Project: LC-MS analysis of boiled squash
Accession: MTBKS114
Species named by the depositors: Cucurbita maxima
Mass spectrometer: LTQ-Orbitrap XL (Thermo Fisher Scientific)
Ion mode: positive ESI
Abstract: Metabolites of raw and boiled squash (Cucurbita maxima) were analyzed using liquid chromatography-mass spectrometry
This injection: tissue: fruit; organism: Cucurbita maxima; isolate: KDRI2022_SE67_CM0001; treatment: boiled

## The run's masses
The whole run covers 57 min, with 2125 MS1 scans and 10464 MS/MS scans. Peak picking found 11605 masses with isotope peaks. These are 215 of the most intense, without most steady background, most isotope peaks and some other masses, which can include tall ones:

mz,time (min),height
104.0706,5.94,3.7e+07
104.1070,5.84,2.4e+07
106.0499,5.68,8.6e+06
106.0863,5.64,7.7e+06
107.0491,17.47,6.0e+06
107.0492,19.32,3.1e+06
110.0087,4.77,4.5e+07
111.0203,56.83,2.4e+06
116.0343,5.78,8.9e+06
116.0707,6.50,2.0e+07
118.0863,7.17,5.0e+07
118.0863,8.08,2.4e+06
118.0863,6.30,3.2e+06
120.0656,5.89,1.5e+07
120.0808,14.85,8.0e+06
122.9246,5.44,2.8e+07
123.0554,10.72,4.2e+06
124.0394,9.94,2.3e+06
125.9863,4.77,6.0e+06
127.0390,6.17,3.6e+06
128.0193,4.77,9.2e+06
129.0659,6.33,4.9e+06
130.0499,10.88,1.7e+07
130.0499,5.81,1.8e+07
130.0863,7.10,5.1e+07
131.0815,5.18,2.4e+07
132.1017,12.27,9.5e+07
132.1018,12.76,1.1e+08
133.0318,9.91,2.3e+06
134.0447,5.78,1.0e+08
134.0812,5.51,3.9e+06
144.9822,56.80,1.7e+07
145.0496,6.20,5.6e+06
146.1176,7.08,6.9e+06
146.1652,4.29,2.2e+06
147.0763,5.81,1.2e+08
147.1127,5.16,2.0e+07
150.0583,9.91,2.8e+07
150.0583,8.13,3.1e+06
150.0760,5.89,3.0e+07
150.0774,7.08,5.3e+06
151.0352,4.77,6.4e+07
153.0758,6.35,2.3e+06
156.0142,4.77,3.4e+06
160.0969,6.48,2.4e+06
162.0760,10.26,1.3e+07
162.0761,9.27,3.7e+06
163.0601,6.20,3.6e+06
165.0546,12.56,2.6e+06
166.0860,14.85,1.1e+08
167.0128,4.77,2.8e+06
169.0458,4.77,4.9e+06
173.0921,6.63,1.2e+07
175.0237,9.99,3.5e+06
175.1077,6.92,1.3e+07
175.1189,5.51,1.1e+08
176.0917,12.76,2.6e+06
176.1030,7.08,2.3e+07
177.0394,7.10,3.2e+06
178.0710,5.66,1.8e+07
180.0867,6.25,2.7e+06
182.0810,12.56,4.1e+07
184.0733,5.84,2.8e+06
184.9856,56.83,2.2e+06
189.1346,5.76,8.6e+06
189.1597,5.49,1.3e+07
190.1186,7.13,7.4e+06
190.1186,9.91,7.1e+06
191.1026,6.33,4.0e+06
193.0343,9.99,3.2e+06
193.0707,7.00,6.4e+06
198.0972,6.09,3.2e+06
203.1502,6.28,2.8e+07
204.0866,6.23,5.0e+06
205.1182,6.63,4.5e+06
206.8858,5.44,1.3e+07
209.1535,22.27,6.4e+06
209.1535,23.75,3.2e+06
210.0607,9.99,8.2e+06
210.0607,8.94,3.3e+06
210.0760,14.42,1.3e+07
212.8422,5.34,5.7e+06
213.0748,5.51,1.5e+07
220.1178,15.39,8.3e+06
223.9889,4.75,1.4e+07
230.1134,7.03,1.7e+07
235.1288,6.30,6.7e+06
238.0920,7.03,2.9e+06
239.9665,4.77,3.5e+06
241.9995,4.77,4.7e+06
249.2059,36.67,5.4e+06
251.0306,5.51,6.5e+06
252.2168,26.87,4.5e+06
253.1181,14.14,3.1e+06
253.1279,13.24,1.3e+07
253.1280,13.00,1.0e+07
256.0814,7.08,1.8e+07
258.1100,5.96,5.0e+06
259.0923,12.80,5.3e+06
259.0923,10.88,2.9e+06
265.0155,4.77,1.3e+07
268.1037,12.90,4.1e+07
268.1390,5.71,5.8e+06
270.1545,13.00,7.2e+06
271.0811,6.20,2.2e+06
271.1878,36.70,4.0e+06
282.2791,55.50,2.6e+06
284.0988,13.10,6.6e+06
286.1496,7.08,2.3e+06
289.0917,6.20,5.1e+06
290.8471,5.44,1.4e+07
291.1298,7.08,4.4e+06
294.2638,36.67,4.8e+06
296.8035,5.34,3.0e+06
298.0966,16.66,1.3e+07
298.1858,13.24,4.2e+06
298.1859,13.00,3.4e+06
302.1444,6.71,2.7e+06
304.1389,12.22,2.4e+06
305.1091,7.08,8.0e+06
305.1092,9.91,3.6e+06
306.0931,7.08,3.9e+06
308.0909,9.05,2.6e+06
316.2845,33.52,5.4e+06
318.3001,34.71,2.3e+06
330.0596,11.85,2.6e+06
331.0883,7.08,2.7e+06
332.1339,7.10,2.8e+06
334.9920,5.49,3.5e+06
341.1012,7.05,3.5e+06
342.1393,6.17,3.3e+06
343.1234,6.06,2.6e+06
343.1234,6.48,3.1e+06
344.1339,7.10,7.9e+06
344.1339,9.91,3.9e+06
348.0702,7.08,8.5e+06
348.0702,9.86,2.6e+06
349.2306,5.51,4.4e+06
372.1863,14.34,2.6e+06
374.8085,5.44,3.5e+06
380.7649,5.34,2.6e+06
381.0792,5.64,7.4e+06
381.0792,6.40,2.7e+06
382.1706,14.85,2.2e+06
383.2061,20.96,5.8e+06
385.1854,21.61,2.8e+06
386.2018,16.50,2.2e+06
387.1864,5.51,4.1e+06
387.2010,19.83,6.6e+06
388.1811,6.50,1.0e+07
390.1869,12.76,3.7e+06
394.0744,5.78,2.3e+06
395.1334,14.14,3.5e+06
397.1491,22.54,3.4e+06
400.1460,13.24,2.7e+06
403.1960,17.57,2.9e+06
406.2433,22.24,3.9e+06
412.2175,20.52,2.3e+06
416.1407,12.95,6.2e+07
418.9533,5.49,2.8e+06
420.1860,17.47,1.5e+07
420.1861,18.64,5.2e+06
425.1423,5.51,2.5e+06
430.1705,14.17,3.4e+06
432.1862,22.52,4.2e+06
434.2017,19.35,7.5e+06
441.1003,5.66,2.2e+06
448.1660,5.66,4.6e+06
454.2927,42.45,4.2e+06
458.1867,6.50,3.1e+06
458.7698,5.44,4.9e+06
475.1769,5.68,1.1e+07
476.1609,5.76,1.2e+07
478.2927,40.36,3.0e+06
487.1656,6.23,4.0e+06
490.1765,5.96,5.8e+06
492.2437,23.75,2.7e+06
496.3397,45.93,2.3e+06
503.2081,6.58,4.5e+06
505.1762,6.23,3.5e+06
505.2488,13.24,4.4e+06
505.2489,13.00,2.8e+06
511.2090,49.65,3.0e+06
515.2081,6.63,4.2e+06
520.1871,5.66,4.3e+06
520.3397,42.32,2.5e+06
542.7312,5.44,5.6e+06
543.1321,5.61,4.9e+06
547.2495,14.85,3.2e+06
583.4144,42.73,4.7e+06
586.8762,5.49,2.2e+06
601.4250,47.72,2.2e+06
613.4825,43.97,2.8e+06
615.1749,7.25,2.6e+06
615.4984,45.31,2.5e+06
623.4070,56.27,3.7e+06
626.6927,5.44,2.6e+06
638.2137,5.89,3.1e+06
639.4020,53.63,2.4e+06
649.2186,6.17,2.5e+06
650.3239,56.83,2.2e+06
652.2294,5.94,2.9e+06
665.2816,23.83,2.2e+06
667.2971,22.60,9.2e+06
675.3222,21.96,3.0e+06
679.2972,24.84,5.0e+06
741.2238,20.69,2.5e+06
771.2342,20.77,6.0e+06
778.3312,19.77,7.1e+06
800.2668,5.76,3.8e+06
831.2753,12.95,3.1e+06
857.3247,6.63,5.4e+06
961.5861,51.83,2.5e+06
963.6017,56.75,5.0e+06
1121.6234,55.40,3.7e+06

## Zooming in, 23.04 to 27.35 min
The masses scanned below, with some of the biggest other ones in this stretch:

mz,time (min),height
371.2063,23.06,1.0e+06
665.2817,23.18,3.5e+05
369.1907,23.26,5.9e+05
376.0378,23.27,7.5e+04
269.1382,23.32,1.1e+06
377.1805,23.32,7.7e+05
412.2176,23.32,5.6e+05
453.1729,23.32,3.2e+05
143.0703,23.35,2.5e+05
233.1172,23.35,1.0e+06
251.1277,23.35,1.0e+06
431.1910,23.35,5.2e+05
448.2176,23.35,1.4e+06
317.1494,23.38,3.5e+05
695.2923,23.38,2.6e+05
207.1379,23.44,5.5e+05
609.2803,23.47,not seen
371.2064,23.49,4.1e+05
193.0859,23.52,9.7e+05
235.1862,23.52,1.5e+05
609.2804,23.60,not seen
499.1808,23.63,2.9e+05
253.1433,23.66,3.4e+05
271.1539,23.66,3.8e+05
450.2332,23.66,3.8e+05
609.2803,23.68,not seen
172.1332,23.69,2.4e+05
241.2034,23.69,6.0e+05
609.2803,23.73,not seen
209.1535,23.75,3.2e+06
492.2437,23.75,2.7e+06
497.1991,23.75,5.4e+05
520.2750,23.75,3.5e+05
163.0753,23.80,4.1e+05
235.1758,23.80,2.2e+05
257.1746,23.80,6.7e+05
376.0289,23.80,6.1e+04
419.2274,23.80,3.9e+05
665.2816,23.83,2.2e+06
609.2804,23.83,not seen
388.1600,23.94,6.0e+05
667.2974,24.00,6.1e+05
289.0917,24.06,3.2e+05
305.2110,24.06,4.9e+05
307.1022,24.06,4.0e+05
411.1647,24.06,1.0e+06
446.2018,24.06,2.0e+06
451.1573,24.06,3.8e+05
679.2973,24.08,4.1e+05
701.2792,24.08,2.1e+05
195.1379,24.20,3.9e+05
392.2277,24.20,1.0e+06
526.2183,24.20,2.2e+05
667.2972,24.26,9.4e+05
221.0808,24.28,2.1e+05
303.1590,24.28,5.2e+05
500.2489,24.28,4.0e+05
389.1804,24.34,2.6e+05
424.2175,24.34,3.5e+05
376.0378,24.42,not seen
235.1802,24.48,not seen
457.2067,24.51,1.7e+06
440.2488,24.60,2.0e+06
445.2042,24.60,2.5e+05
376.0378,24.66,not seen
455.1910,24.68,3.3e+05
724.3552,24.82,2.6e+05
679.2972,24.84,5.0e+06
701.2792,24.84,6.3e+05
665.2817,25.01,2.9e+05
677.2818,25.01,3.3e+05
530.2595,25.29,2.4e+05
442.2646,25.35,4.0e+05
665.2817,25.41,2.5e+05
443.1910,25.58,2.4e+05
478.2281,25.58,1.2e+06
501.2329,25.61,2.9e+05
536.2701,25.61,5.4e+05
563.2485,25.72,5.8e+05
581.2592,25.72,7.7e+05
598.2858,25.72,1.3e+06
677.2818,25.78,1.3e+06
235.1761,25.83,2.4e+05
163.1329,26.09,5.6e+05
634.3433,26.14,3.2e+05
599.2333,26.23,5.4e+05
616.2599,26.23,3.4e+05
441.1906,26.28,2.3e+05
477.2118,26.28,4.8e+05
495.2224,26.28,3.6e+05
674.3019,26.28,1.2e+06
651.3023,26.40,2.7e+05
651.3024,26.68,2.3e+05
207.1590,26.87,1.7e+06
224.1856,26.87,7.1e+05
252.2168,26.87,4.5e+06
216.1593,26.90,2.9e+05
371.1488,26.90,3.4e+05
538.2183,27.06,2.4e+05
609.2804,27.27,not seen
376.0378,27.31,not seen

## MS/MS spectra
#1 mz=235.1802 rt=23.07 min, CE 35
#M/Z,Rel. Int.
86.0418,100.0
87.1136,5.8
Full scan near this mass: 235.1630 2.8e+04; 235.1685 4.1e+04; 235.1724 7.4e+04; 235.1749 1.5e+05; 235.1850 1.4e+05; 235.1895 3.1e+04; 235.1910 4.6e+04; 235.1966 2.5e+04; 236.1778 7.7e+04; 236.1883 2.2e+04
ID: Ion formula probably C14H23N2O+. Some main peaks are unassigned, so the spectrum may be mixed.

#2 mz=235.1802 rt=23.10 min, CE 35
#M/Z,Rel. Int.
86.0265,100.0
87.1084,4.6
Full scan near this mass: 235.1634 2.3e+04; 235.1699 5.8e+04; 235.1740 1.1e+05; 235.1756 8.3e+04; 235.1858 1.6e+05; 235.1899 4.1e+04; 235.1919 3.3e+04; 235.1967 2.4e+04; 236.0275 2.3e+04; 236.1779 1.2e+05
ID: Ion formula probably C14H23N2O+. Some main peaks are unassigned, so the spectrum may be mixed.

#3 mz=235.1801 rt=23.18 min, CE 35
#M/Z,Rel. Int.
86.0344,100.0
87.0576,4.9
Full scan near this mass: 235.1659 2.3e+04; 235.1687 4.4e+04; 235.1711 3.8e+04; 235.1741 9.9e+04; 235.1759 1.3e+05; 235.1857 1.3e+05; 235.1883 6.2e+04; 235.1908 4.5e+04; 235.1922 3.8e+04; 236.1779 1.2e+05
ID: Ion formula probably C14H23N2O+. Some main peaks are unassigned, so the spectrum may be mixed.

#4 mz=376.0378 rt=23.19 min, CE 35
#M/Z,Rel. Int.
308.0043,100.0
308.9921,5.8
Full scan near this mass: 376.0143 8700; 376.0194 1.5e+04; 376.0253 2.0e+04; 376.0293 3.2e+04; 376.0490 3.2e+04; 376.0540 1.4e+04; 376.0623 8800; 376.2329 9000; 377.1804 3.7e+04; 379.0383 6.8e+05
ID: Ion formula probably C15H17Cl3N3O2+. A better scan would help confirm this. Some main peaks are unassigned, so the spectrum may be mixed.

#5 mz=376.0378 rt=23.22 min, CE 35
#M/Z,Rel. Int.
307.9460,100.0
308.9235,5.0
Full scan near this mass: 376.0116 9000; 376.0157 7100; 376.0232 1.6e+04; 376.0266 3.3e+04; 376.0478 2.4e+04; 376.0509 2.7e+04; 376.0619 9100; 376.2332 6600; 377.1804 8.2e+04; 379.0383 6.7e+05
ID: Ion formula probably C15H17Cl3N3O2+. A better scan would help confirm this. Some main peaks are unassigned, so the spectrum may be mixed.

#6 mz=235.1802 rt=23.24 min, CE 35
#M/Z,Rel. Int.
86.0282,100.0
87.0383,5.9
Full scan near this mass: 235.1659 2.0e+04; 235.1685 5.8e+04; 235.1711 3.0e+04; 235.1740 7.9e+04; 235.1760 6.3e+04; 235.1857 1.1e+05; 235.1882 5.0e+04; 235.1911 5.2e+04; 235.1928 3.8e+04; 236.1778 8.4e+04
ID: Ion formula probably C14H23N2O+. Some main peaks are unassigned, so the spectrum may be mixed.

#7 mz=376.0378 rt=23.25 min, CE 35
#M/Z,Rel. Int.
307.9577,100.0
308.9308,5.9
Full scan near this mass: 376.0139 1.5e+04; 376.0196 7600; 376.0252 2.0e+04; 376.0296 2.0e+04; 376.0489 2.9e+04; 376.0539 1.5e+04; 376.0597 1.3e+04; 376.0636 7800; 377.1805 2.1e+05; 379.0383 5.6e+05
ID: Ion formula probably C15H17Cl3N3O2+. A better scan would help confirm this. Some main peaks are unassigned, so the spectrum may be mixed.

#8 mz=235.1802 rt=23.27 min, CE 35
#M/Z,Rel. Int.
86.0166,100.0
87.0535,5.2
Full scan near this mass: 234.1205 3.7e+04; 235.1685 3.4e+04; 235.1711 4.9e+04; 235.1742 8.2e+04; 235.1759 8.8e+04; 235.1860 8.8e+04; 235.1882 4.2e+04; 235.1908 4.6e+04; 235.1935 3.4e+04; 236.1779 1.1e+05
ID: Ion formula probably C14H23N2O+. Estimated probability 0.66.

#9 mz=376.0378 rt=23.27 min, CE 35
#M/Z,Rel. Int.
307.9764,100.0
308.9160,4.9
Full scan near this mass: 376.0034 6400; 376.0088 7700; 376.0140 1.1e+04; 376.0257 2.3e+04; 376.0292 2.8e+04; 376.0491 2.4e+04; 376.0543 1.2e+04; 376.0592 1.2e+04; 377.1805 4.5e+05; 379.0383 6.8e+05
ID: Reads as inorganic or metal-containing ion. A better scan would help confirm this. Estimated probability 0.75.

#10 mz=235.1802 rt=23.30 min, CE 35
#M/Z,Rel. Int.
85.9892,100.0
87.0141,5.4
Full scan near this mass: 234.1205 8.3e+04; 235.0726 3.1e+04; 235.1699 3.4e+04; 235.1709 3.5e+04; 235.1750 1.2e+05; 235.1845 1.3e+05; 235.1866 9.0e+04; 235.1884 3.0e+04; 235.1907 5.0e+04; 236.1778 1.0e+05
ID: Ion formula probably C14H23N2O+. Some main peaks are unassigned, so the spectrum may be mixed.

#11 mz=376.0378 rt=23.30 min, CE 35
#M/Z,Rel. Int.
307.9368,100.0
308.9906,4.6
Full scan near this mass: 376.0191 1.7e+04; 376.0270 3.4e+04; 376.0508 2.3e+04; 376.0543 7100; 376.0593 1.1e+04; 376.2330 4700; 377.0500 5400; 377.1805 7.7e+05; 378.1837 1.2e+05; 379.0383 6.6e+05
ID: Ion formula probably C15H17Cl3N3O2+. A better scan would help confirm this. Some main peaks are unassigned, so the spectrum may be mixed.

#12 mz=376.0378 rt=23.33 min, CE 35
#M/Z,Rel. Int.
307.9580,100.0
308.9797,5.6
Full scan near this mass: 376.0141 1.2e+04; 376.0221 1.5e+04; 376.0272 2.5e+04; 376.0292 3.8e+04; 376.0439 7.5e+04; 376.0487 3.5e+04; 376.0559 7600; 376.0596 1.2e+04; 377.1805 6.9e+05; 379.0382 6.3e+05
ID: Ion formula probably C15H17Cl3N3O2+. A better scan would help confirm this. Some main peaks are unassigned, so the spectrum may be mixed.

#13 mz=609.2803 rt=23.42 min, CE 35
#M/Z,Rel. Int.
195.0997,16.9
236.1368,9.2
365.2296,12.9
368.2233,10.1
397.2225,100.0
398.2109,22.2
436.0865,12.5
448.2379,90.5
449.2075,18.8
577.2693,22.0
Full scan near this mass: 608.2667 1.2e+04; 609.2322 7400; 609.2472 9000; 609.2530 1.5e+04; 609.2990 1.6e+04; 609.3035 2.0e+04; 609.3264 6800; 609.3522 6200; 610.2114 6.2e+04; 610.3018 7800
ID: Tentatively Reserpine, COC(=O)C1C2CC3c4[nH]c5cc(OC)ccc5c4CCN3CC2CC(OC(=O)c2cc(OC)c(OC)c(OC)c2)C1OC (C33H40N2O9, [M+H]+). A better scan would help confirm this. Estimated probability 0.66.
Structure candidates for C33H40N2O9 [M+H]+, most likely first: 0.66 Reserpine, COC(=O)C1C2CC3c4[nH]c5cc(OC)ccc5c4CCN3CC2CC(OC(=O)c2cc(OC)c(OC)c(OC)c2)C1OC | 0.16 Methoserpidine, COC(=O)C1C2CC3c4[nH]c5ccc(OC)cc5c4CCN3CC2CC(OC(=O)c2cc(OC)c(OC)c(OC)c2)C1OC | 0.18 not listed
Assigned peaks: m/z 195.0997 C11H15O3+ | m/z 368.2233 C23H30NO3+ | m/z 397.2225 C21H33O7+ | m/z 398.2109 C27H28NO2+

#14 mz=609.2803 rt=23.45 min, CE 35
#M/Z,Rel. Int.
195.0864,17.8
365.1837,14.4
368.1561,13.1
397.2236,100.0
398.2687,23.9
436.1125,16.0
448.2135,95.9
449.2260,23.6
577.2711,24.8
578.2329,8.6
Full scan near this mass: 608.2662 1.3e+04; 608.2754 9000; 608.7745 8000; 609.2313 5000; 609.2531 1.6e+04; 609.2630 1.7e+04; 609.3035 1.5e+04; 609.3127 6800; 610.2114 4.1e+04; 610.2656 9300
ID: Tentatively Reserpine, COC(=O)C1C2CC3c4[nH]c5cc(OC)ccc5c4CCN3CC2CC(OC(=O)c2cc(OC)c(OC)c(OC)c2)C1OC (C33H40N2O9, [M+H]+). A better scan would help confirm this. Estimated probability 0.64.
Structure candidates for C33H40N2O9 [M+H]+, most likely first: 0.64 Reserpine, COC(=O)C1C2CC3c4[nH]c5cc(OC)ccc5c4CCN3CC2CC(OC(=O)c2cc(OC)c(OC)c(OC)c2)C1OC | 0.14 Methoserpidine, COC(=O)C1C2CC3c4[nH]c5ccc(OC)cc5c4CCN3CC2CC(OC(=O)c2cc(OC)c(OC)c(OC)c2)C1OC | 0.22 not listed
Assigned peaks: m/z 195.0864 C7H15O6+ | m/z 398.2687 C25H36NO3+ | m/z 448.2135 C27H30NO5+ | m/z 578.2329 C32H36NO9+ (CH5N lost)

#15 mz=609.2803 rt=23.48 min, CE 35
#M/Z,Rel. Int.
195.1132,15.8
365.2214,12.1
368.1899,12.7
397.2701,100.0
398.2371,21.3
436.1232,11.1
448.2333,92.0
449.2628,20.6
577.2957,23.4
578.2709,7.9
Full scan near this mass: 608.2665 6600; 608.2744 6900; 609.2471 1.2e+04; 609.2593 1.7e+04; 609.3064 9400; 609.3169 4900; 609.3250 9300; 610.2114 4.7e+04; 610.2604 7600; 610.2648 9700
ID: Ion formula probably C33H41N2O9+. A better scan would help confirm this.

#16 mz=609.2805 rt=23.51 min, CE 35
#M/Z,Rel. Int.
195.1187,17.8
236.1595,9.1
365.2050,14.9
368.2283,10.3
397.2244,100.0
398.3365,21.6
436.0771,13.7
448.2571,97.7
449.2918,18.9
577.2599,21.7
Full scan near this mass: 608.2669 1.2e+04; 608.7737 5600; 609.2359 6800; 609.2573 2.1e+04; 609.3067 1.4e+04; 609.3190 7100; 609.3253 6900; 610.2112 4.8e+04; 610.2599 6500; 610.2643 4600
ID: Tentatively Reserpine, COC(=O)C1C2CC3c4[nH]c5cc(OC)ccc5c4CCN3CC2CC(OC(=O)c2cc(OC)c(OC)c(OC)c2)C1OC (C33H40N2O9, [M+H]+). A better scan would help confirm this. Estimated probability 0.51.
Structure candidates for C33H40N2O9 [M+H]+, most likely first: 0.51 Reserpine, COC(=O)C1C2CC3c4[nH]c5cc(OC)ccc5c4CCN3CC2CC(OC(=O)c2cc(OC)c(OC)c(OC)c2)C1OC | 0.13 Methoserpidine, COC(=O)C1C2CC3c4[nH]c5ccc(OC)cc5c4CCN3CC2CC(OC(=O)c2cc(OC)c(OC)c(OC)c2)C1OC | 0.36 not listed
Assigned peaks: m/z 195.1187 C15H15+ | m/z 365.2050 C19H29N2O5+ | m/z 577.2599 C32H37N2O8+ (CH4O lost)

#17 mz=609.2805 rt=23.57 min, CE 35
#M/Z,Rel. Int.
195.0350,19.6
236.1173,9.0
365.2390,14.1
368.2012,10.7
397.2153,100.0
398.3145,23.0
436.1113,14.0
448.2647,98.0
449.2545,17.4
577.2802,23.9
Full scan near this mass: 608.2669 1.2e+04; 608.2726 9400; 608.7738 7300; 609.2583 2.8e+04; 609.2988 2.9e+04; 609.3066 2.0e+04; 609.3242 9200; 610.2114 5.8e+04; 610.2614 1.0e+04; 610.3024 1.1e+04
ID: Tentatively Reserpine, COC(=O)C1C2CC3c4[nH]c5cc(OC)ccc5c4CCN3CC2CC(OC(=O)c2cc(OC)c(OC)c(OC)c2)C1OC (C33H40N2O9, [M+H]+). Estimated probability 0.56. Likely class: Corynanthean-type alkaloids.
Structure candidates for C33H40N2O9 [M+H]+, most likely first: 0.56 Reserpine, COC(=O)C1C2CC3c4[nH]c5cc(OC)ccc5c4CCN3CC2CC(OC(=O)c2cc(OC)c(OC)c(OC)c2)C1OC | 0.06 Methoserpidine, COC(=O)C1C2CC3c4[nH]c5ccc(OC)cc5c4CCN3CC2CC(OC(=O)c2cc(OC)c(OC)c(OC)c2)C1OC | 0.38 not listed
Assigned peaks: m/z 368.2012 C26H26NO+ | m/z 448.2647 C32H34NO+

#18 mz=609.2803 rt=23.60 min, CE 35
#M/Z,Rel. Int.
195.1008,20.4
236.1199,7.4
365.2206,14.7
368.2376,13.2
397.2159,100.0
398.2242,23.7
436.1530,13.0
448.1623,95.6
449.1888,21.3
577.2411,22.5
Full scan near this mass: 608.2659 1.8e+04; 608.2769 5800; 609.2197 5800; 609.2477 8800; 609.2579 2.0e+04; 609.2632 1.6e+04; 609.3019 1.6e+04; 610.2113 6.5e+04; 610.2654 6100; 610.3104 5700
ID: Tentatively Reserpine, COC(=O)C1C2CC3c4[nH]c5cc(OC)ccc5c4CCN3CC2CC(OC(=O)c2cc(OC)c(OC)c(OC)c2)C1OC (C33H40N2O9, [M+H]+). Estimated probability 0.56.
Structure candidates for C33H40N2O9 [M+H]+, most likely first: 0.56 Reserpine, COC(=O)C1C2CC3c4[nH]c5cc(OC)ccc5c4CCN3CC2CC(OC(=O)c2cc(OC)c(OC)c(OC)c2)C1OC | 0.06 Methoserpidine, COC(=O)C1C2CC3c4[nH]c5ccc(OC)cc5c4CCN3CC2CC(OC(=O)c2cc(OC)c(OC)c(OC)c2)C1OC | 0.38 not listed
Assigned peaks: m/z 195.1008 C11H15O3+ | m/z 368.2376 C27H30N+ | m/z 448.1623 C22H26NO9+ | m/z 449.1888 C22H29N2O8+

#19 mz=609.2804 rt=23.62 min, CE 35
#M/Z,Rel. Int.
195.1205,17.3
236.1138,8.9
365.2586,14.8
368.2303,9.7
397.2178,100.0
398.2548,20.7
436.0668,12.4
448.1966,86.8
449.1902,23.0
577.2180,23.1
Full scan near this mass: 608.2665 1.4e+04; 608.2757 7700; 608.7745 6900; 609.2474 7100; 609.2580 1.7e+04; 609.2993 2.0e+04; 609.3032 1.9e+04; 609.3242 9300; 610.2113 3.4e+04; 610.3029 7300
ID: Ion formula probably C33H41N2O9+.

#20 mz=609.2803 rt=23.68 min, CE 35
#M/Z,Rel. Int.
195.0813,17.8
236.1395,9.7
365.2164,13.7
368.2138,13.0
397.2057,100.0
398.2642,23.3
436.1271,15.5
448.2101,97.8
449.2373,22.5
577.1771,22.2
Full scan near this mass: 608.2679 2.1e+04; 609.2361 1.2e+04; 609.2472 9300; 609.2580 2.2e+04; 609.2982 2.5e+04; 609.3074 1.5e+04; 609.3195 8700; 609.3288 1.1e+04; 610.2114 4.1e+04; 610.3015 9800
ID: Tentatively Reserpine, COC(=O)C1C2CC3c4[nH]c5cc(OC)ccc5c4CCN3CC2CC(OC(=O)c2cc(OC)c(OC)c(OC)c2)C1OC or a related isomer (C33H40N2O9, [M+H]+). Estimated probability 0.52.
Structure candidates for C33H40N2O9 [M+H]+, most likely first: 0.32 Reserpine, COC(=O)C1C2CC3c4[nH]c5cc(OC)ccc5c4CCN3CC2CC(OC(=O)c2cc(OC)c(OC)c(OC)c2)C1OC | 0.09 Methoserpidine, COC(=O)C1C2CC3c4[nH]c5ccc(OC)cc5c4CCN3CC2CC(OC(=O)c2cc(OC)c(OC)c(OC)c2)C1OC | 0.59 not listed
Assigned peaks: m/z 195.0813 C14H11O+ | m/z 365.2164 C17H33O8+ | m/z 448.2101 C27H30NO5+

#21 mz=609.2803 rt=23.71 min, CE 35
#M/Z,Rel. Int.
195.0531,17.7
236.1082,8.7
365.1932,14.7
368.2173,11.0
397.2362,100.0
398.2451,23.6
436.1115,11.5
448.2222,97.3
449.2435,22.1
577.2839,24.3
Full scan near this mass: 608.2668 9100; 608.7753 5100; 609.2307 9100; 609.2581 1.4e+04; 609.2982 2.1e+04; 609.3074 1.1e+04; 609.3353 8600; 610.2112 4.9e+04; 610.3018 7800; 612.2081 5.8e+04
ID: Tentatively Reserpine, COC(=O)C1C2CC3c4[nH]c5cc(OC)ccc5c4CCN3CC2CC(OC(=O)c2cc(OC)c(OC)c(OC)c2)C1OC (C33H40N2O9, [M+H]+). A better scan would help confirm this. Estimated probability 0.55.
Structure candidates for C33H40N2O9 [M+H]+, most likely first: 0.55 Reserpine, COC(=O)C1C2CC3c4[nH]c5cc(OC)ccc5c4CCN3CC2CC(OC(=O)c2cc(OC)c(OC)c(OC)c2)C1OC | 0.04 Methoserpidine, COC(=O)C1C2CC3c4[nH]c5ccc(OC)cc5c4CCN3CC2CC(OC(=O)c2cc(OC)c(OC)c(OC)c2)C1OC | 0.41 not listed
Assigned peaks: m/z 236.1082 C16H14NO+

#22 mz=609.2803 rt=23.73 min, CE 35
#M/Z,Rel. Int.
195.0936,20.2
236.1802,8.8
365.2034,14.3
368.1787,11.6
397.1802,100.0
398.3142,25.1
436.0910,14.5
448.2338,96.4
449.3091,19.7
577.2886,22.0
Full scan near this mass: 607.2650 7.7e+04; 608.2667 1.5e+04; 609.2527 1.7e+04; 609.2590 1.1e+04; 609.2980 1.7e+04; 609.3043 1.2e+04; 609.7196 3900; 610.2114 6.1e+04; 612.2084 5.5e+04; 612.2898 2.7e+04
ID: Tentatively Reserpine, COC(=O)C1C2CC3c4[nH]c5cc(OC)ccc5c4CCN3CC2CC(OC(=O)c2cc(OC)c(OC)c(OC)c2)C1OC (C33H40N2O9, [M+H]+). A better scan would help confirm this. Estimated probability 0.58.
Structure candidates for C33H40N2O9 [M+H]+, most likely first: 0.58 Reserpine, COC(=O)C1C2CC3c4[nH]c5cc(OC)ccc5c4CCN3CC2CC(OC(=O)c2cc(OC)c(OC)c(OC)c2)C1OC | 0.06 Methoserpidine, COC(=O)C1C2CC3c4[nH]c5ccc(OC)cc5c4CCN3CC2CC(OC(=O)c2cc(OC)c(OC)c(OC)c2)C1OC | 0.36 not listed
Assigned peaks: m/z 365.2034 C26H25N2+ | m/z 397.1802 C27H25O3+ | m/z 448.2338 C24H34NO7+ | m/z 449.3091 C30H41O3+

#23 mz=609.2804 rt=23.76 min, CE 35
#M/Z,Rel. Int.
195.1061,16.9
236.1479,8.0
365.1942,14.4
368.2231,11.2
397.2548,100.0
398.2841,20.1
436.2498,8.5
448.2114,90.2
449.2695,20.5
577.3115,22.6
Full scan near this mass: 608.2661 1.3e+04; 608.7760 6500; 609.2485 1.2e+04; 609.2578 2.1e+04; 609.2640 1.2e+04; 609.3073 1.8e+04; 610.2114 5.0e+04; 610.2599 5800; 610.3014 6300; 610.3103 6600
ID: Composition C33H41N2O9+; not identified further. A better scan would help confirm this. Estimated probability 0.92.
Assigned peaks: m/z 236.1479 C10H22NO5+ | m/z 368.2231 C23H30NO3+ | m/z 398.2841 C29H36N+ | m/z 448.2114 C27H30NO5+ | m/z 449.2695 C29H37O4+

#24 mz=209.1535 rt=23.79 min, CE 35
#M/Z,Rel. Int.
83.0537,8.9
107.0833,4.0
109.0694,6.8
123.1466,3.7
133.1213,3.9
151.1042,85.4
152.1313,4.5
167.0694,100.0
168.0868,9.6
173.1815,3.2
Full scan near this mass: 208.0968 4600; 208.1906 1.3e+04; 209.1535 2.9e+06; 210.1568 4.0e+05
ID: Ion formula probably C13H21O2+. The call may need more than this one scan. Some main peaks are unassigned, so the spectrum may be mixed.

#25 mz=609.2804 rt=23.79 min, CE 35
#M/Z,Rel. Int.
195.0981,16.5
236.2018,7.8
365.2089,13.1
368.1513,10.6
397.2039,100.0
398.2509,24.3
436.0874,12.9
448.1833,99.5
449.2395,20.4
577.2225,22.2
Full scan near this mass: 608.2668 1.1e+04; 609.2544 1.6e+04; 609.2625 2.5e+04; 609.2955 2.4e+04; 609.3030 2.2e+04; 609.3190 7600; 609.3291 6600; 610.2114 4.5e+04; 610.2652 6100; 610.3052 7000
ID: Tentatively Reserpine, COC(=O)C1C2CC3c4[nH]c5cc(OC)ccc5c4CCN3CC2CC(OC(=O)c2cc(OC)c(OC)c(OC)c2)C1OC (C33H40N2O9, [M+H]+). A better scan would help confirm this. Estimated probability 0.58.
Structure candidates for C33H40N2O9 [M+H]+, most likely first: 0.58 Reserpine, COC(=O)C1C2CC3c4[nH]c5cc(OC)ccc5c4CCN3CC2CC(OC(=O)c2cc(OC)c(OC)c(OC)c2)C1OC | 0.06 Methoserpidine, COC(=O)C1C2CC3c4[nH]c5ccc(OC)cc5c4CCN3CC2CC(OC(=O)c2cc(OC)c(OC)c(OC)c2)C1OC | 0.36 not listed
Assigned peaks: m/z 195.0981 C6H15N2O5+ | m/z 236.2018 C15H26NO+ | m/z 368.1513 C21H22NO5+

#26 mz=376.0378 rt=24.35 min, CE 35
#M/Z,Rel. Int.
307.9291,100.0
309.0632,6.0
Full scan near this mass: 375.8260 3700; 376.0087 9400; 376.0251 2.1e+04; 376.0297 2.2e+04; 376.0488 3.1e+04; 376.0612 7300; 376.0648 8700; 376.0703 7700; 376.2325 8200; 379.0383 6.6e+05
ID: Composition C15H17Cl3N3O2+; not identified further. A better scan would help confirm this. Some main peaks are unassigned, so the spectrum may be mixed.

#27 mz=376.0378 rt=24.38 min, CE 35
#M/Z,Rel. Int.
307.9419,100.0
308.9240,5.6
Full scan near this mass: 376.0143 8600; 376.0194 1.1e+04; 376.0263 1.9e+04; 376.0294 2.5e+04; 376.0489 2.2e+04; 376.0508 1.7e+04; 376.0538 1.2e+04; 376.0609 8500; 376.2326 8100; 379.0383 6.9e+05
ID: Composition C15H17Cl3N3O2+; not identified further. A better scan would help confirm this. Some main peaks are unassigned, so the spectrum may be mixed.

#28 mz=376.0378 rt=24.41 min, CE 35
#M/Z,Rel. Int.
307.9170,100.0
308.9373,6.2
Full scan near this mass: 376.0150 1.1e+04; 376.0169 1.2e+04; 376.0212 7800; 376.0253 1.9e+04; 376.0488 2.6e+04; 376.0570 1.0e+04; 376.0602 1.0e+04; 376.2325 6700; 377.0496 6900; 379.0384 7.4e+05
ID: Composition C15H17Cl3N3O2+; not identified further. A better scan would help confirm this. Some main peaks are unassigned, so the spectrum may be mixed.

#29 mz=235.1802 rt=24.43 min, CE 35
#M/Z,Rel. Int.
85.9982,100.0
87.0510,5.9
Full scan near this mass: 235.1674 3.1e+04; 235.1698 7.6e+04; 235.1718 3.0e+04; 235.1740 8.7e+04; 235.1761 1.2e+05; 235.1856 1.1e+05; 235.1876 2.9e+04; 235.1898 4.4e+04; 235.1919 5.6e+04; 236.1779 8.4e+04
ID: Ion formula probably C14H23N2O+. Some main peaks are unassigned, so the spectrum may be mixed.

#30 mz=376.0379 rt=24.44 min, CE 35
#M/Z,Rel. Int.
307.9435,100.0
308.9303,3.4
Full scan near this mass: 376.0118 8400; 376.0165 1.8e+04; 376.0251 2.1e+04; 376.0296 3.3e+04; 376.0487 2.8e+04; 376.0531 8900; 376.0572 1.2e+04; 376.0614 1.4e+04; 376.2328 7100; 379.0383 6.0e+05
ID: Composition C15H17Cl3N3O2+; not identified further. A better scan would help confirm this. Some main peaks are unassigned, so the spectrum may be mixed.

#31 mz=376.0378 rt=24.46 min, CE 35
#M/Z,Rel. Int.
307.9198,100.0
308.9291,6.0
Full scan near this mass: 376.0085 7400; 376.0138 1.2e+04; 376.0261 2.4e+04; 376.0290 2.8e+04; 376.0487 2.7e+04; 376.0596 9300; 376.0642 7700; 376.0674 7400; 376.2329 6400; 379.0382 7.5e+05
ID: Composition C15H17Cl3N3O2+; not identified further. A better scan would help confirm this. Some main peaks are unassigned, so the spectrum may be mixed.

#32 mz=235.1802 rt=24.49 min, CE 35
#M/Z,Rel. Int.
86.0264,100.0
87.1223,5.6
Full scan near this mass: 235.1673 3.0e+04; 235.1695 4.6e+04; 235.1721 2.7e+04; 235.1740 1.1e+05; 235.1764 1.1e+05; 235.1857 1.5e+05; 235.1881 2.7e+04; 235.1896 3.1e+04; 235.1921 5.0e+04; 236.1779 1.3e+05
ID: Ion formula probably C14H23N2O+. Some main peaks are unassigned, so the spectrum may be mixed.

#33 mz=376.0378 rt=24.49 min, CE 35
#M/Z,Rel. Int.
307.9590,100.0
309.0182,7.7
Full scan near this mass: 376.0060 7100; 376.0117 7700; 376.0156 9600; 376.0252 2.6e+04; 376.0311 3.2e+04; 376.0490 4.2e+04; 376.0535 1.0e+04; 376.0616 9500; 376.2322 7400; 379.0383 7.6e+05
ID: Composition C15H17Cl3N3O2+; not identified further. A better scan would help confirm this. Some main peaks are unassigned, so the spectrum may be mixed.

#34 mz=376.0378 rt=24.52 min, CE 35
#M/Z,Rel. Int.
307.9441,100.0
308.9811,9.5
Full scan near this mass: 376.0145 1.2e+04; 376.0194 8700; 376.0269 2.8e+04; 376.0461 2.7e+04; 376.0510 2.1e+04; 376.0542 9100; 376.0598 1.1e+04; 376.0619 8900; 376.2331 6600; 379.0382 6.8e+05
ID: Composition C15H17Cl3N3O2+; not identified further. A better scan would help confirm this. Some main peaks are unassigned, so the spectrum may be mixed.

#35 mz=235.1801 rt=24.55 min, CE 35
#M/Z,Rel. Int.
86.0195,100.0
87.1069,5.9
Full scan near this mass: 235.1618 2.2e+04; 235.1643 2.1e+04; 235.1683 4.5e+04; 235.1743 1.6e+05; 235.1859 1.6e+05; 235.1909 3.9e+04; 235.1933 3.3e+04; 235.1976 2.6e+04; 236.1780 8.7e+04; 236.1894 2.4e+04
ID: Ion formula probably C14H23N2O+. Some main peaks are unassigned, so the spectrum may be mixed.

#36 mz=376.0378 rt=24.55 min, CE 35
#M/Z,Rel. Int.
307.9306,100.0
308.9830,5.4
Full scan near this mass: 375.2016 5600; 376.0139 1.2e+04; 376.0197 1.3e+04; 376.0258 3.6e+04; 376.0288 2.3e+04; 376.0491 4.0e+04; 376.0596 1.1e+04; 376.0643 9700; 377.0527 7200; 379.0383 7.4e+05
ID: Composition C15H17Cl3N3O2+; not identified further. A better scan would help confirm this. Some main peaks are unassigned, so the spectrum may be mixed.

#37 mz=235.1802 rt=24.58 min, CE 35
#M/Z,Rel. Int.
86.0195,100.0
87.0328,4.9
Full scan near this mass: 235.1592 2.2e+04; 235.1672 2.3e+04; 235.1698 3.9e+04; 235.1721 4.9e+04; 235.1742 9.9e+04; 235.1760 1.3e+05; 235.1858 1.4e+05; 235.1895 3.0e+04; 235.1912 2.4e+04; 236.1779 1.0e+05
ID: Ion formula probably C14H23N2O+. Some main peaks are unassigned, so the spectrum may be mixed.

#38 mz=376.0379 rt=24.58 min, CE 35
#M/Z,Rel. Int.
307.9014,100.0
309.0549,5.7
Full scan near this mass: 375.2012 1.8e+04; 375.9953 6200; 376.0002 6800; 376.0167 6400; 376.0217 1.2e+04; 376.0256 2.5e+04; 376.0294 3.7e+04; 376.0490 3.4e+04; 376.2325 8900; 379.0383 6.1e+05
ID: Composition C15H17Cl3N3O2+; not identified further. A better scan would help confirm this. Some main peaks are unassigned, so the spectrum may be mixed.

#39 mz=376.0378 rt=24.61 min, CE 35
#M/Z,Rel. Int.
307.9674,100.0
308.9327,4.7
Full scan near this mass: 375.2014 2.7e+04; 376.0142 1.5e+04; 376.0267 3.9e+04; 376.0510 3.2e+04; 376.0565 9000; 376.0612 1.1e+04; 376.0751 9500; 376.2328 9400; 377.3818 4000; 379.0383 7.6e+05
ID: Tentatively Prochloraz, CCCN(CCOc1c(Cl)cc(Cl)cc1Cl)C(=O)n1ccnc1 (C15H16Cl3N3O2, [M+H]+). A better scan would help confirm this. Estimated probability 0.69.
Structure candidates for C15H16Cl3N3O2 [M+H]+, most likely first: 0.69 Prochloraz, CCCN(CCOc1c(Cl)cc(Cl)cc1Cl)C(=O)n1ccnc1 | 0.04 CC(C)N(CCOc1c(Cl)cc(Cl)cc1Cl)C(=O)n1ccnc1 | 0.27 not listed

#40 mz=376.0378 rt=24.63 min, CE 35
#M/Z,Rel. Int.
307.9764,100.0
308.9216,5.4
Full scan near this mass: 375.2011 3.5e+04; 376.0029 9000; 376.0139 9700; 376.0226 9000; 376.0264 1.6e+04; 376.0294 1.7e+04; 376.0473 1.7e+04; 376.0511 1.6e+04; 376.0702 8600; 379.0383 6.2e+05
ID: Tentatively Prochloraz, CCCN(CCOc1c(Cl)cc(Cl)cc1Cl)C(=O)n1ccnc1 (C15H16Cl3N3O2, [M+H]+). A better scan would help confirm this. Estimated probability 0.69.
Structure candidates for C15H16Cl3N3O2 [M+H]+, most likely first: 0.69 Prochloraz, CCCN(CCOc1c(Cl)cc(Cl)cc1Cl)C(=O)n1ccnc1 | 0.04 CC(C)N(CCOc1c(Cl)cc(Cl)cc1Cl)C(=O)n1ccnc1 | 0.27 not listed
Assigned peaks: m/z 307.9764 C10H9Cl3N3O2+ (C5H8 lost)

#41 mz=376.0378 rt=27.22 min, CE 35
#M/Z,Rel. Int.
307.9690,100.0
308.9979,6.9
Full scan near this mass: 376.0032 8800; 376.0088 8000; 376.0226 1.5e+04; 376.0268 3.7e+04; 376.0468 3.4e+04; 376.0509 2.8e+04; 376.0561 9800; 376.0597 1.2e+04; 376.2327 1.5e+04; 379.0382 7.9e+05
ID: Tentatively Prochloraz, CCCN(CCOc1c(Cl)cc(Cl)cc1Cl)C(=O)n1ccnc1 (C15H16Cl3N3O2, [M+H]+). Estimated probability 0.68. Likely class: Phenol ethers. A better scan would help confirm this.
Structure candidates for C15H16Cl3N3O2 [M+H]+, most likely first: 0.68 Prochloraz, CCCN(CCOc1c(Cl)cc(Cl)cc1Cl)C(=O)n1ccnc1 | 0.32 not listed
Assigned peaks: m/z 308.9979 C11H12Cl3N2O2+ (C4H5N lost)

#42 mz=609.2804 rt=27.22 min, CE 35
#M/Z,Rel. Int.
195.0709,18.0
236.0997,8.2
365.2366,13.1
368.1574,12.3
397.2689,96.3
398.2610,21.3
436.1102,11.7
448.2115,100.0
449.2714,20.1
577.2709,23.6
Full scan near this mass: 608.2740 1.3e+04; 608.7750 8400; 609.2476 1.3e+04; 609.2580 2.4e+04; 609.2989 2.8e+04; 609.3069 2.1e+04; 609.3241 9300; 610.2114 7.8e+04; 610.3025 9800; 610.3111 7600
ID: Likely formula C33H40N2O9 ([M+H]+, ion C33H41N2O9+). A better scan would help confirm this. Estimated probability 0.83.
Structure candidates for C33H40N2O9 [M+H]+, most likely first: 0.26 Reserpine, COC(=O)C1C2CC3c4[nH]c5cc(OC)ccc5c4CCN3CC2CC(OC(=O)c2cc(OC)c(OC)c(OC)c2)C1OC | 0.22 Methoserpidine, COC(=O)C1C2CC3c4[nH]c5ccc(OC)cc5c4CCN3CC2CC(OC(=O)c2cc(OC)c(OC)c(OC)c2)C1OC | 0.03 COC(=O)C1C2CC3C4=C(CCN3CC2CC(OC(=O)c2cc(OC)c(OC)c(OC)c2)C1OC)C1C=CC(OC)=CC1=N4 | 0.49 not listed
Assigned peaks: m/z 448.2115 C27H30NO5+

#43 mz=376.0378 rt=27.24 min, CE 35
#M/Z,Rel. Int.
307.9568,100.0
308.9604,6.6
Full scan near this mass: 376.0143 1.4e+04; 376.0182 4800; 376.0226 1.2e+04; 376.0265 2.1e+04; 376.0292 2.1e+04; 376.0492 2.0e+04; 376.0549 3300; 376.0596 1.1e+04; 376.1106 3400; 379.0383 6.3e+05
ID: Ion formula probably C15H17Cl3N3O2+. A better scan would help confirm this. Some main peaks are unassigned, so the spectrum may be mixed.

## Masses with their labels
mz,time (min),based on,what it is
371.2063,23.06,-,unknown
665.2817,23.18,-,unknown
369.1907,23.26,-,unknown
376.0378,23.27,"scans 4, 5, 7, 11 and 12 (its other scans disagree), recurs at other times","tentatively C15H17Cl3N3O2+ (the spectrum may be mixed) (perhaps background, or a peak's tail)"
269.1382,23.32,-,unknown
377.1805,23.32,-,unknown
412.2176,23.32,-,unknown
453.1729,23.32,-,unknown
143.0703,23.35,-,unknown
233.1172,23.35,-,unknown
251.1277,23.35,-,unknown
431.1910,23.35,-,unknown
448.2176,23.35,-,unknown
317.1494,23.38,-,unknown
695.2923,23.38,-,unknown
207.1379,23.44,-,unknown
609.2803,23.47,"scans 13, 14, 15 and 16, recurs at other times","tentatively Reserpine, C33H40N2O9 [M+H]+, often an added standard (not in the survey scan, so doubtful) (perhaps background, or a peak's tail)"
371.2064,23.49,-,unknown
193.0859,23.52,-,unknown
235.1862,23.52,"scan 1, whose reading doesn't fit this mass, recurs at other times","unknown (perhaps background, or a peak's tail)"
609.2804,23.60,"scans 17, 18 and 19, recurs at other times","tentatively Reserpine, C33H40N2O9 [M+H]+, often an added standard (not in the survey scan, so doubtful) (perhaps background, or a peak's tail)"
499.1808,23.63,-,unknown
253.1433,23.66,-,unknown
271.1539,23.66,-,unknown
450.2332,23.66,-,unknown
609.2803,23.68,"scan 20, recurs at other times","tentatively Reserpine or an isomer, C33H40N2O9 [M+H]+, often an added standard (not in the survey scan, so doubtful) (perhaps background, or a peak's tail)"
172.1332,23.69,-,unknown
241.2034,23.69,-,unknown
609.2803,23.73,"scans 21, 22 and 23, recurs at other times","tentatively Reserpine, C33H40N2O9 [M+H]+, often an added standard (not in the survey scan, so doubtful) (perhaps background, or a peak's tail)"
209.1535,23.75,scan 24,tentatively C13H21O2+ (the spectrum may be mixed)
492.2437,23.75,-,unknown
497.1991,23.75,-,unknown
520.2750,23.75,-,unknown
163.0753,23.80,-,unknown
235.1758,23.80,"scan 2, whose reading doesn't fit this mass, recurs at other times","unknown (perhaps background, or a peak's tail)"
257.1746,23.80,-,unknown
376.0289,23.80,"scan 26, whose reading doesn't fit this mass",unknown
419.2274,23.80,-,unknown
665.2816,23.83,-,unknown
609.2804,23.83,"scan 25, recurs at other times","tentatively Reserpine, C33H40N2O9 [M+H]+, often an added standard (not in the survey scan, so doubtful) (perhaps background, or a peak's tail)"
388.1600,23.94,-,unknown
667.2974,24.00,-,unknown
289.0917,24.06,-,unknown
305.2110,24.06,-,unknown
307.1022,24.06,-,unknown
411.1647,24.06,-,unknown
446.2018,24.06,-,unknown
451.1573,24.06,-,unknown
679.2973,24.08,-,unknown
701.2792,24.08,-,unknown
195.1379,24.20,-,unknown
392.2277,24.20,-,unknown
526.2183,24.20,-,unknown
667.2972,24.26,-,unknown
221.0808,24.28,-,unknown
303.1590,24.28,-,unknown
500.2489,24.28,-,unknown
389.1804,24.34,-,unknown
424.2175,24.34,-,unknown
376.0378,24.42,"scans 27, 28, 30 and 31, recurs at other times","probably C15H17Cl3N3O2+ (the spectrum may be mixed) (not in the survey scan, so doubtful) (perhaps background, or a peak's tail)"
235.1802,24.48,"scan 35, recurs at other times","tentatively C14H23N2O+ (the spectrum may be mixed) (not in the survey scan, so doubtful) (perhaps background, or a peak's tail)"
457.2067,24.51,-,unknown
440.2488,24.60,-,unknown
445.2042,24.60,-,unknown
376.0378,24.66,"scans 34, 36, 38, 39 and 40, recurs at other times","tentatively Prochloraz, C15H16Cl3N3O2 [M+H]+ (not in the survey scan, so doubtful) (perhaps background, or a peak's tail)"
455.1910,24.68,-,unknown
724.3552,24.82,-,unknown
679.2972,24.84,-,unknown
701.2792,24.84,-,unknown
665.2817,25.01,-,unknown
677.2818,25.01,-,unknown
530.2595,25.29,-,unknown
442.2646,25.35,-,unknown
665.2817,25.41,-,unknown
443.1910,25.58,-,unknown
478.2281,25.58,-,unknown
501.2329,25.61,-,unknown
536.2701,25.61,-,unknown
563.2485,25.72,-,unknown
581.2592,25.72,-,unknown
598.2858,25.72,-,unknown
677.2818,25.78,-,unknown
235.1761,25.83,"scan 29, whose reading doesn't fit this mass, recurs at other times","unknown (perhaps background, or a peak's tail)"
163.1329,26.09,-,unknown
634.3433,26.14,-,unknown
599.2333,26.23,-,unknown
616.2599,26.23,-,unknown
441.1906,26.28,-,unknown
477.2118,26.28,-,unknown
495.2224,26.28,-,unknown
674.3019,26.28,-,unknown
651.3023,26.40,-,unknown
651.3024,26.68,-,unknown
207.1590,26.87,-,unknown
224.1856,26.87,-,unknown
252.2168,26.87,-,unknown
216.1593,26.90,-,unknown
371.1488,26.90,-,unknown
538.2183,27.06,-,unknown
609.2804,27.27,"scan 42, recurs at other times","probably C33H40N2O9 [M+H]+ (not in the survey scan, so doubtful) (perhaps background, or a peak's tail)"
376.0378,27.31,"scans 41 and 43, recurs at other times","tentatively Prochloraz, C15H16Cl3N3O2 [M+H]+ (not in the survey scan, so doubtful) (perhaps background, or a peak's tail)"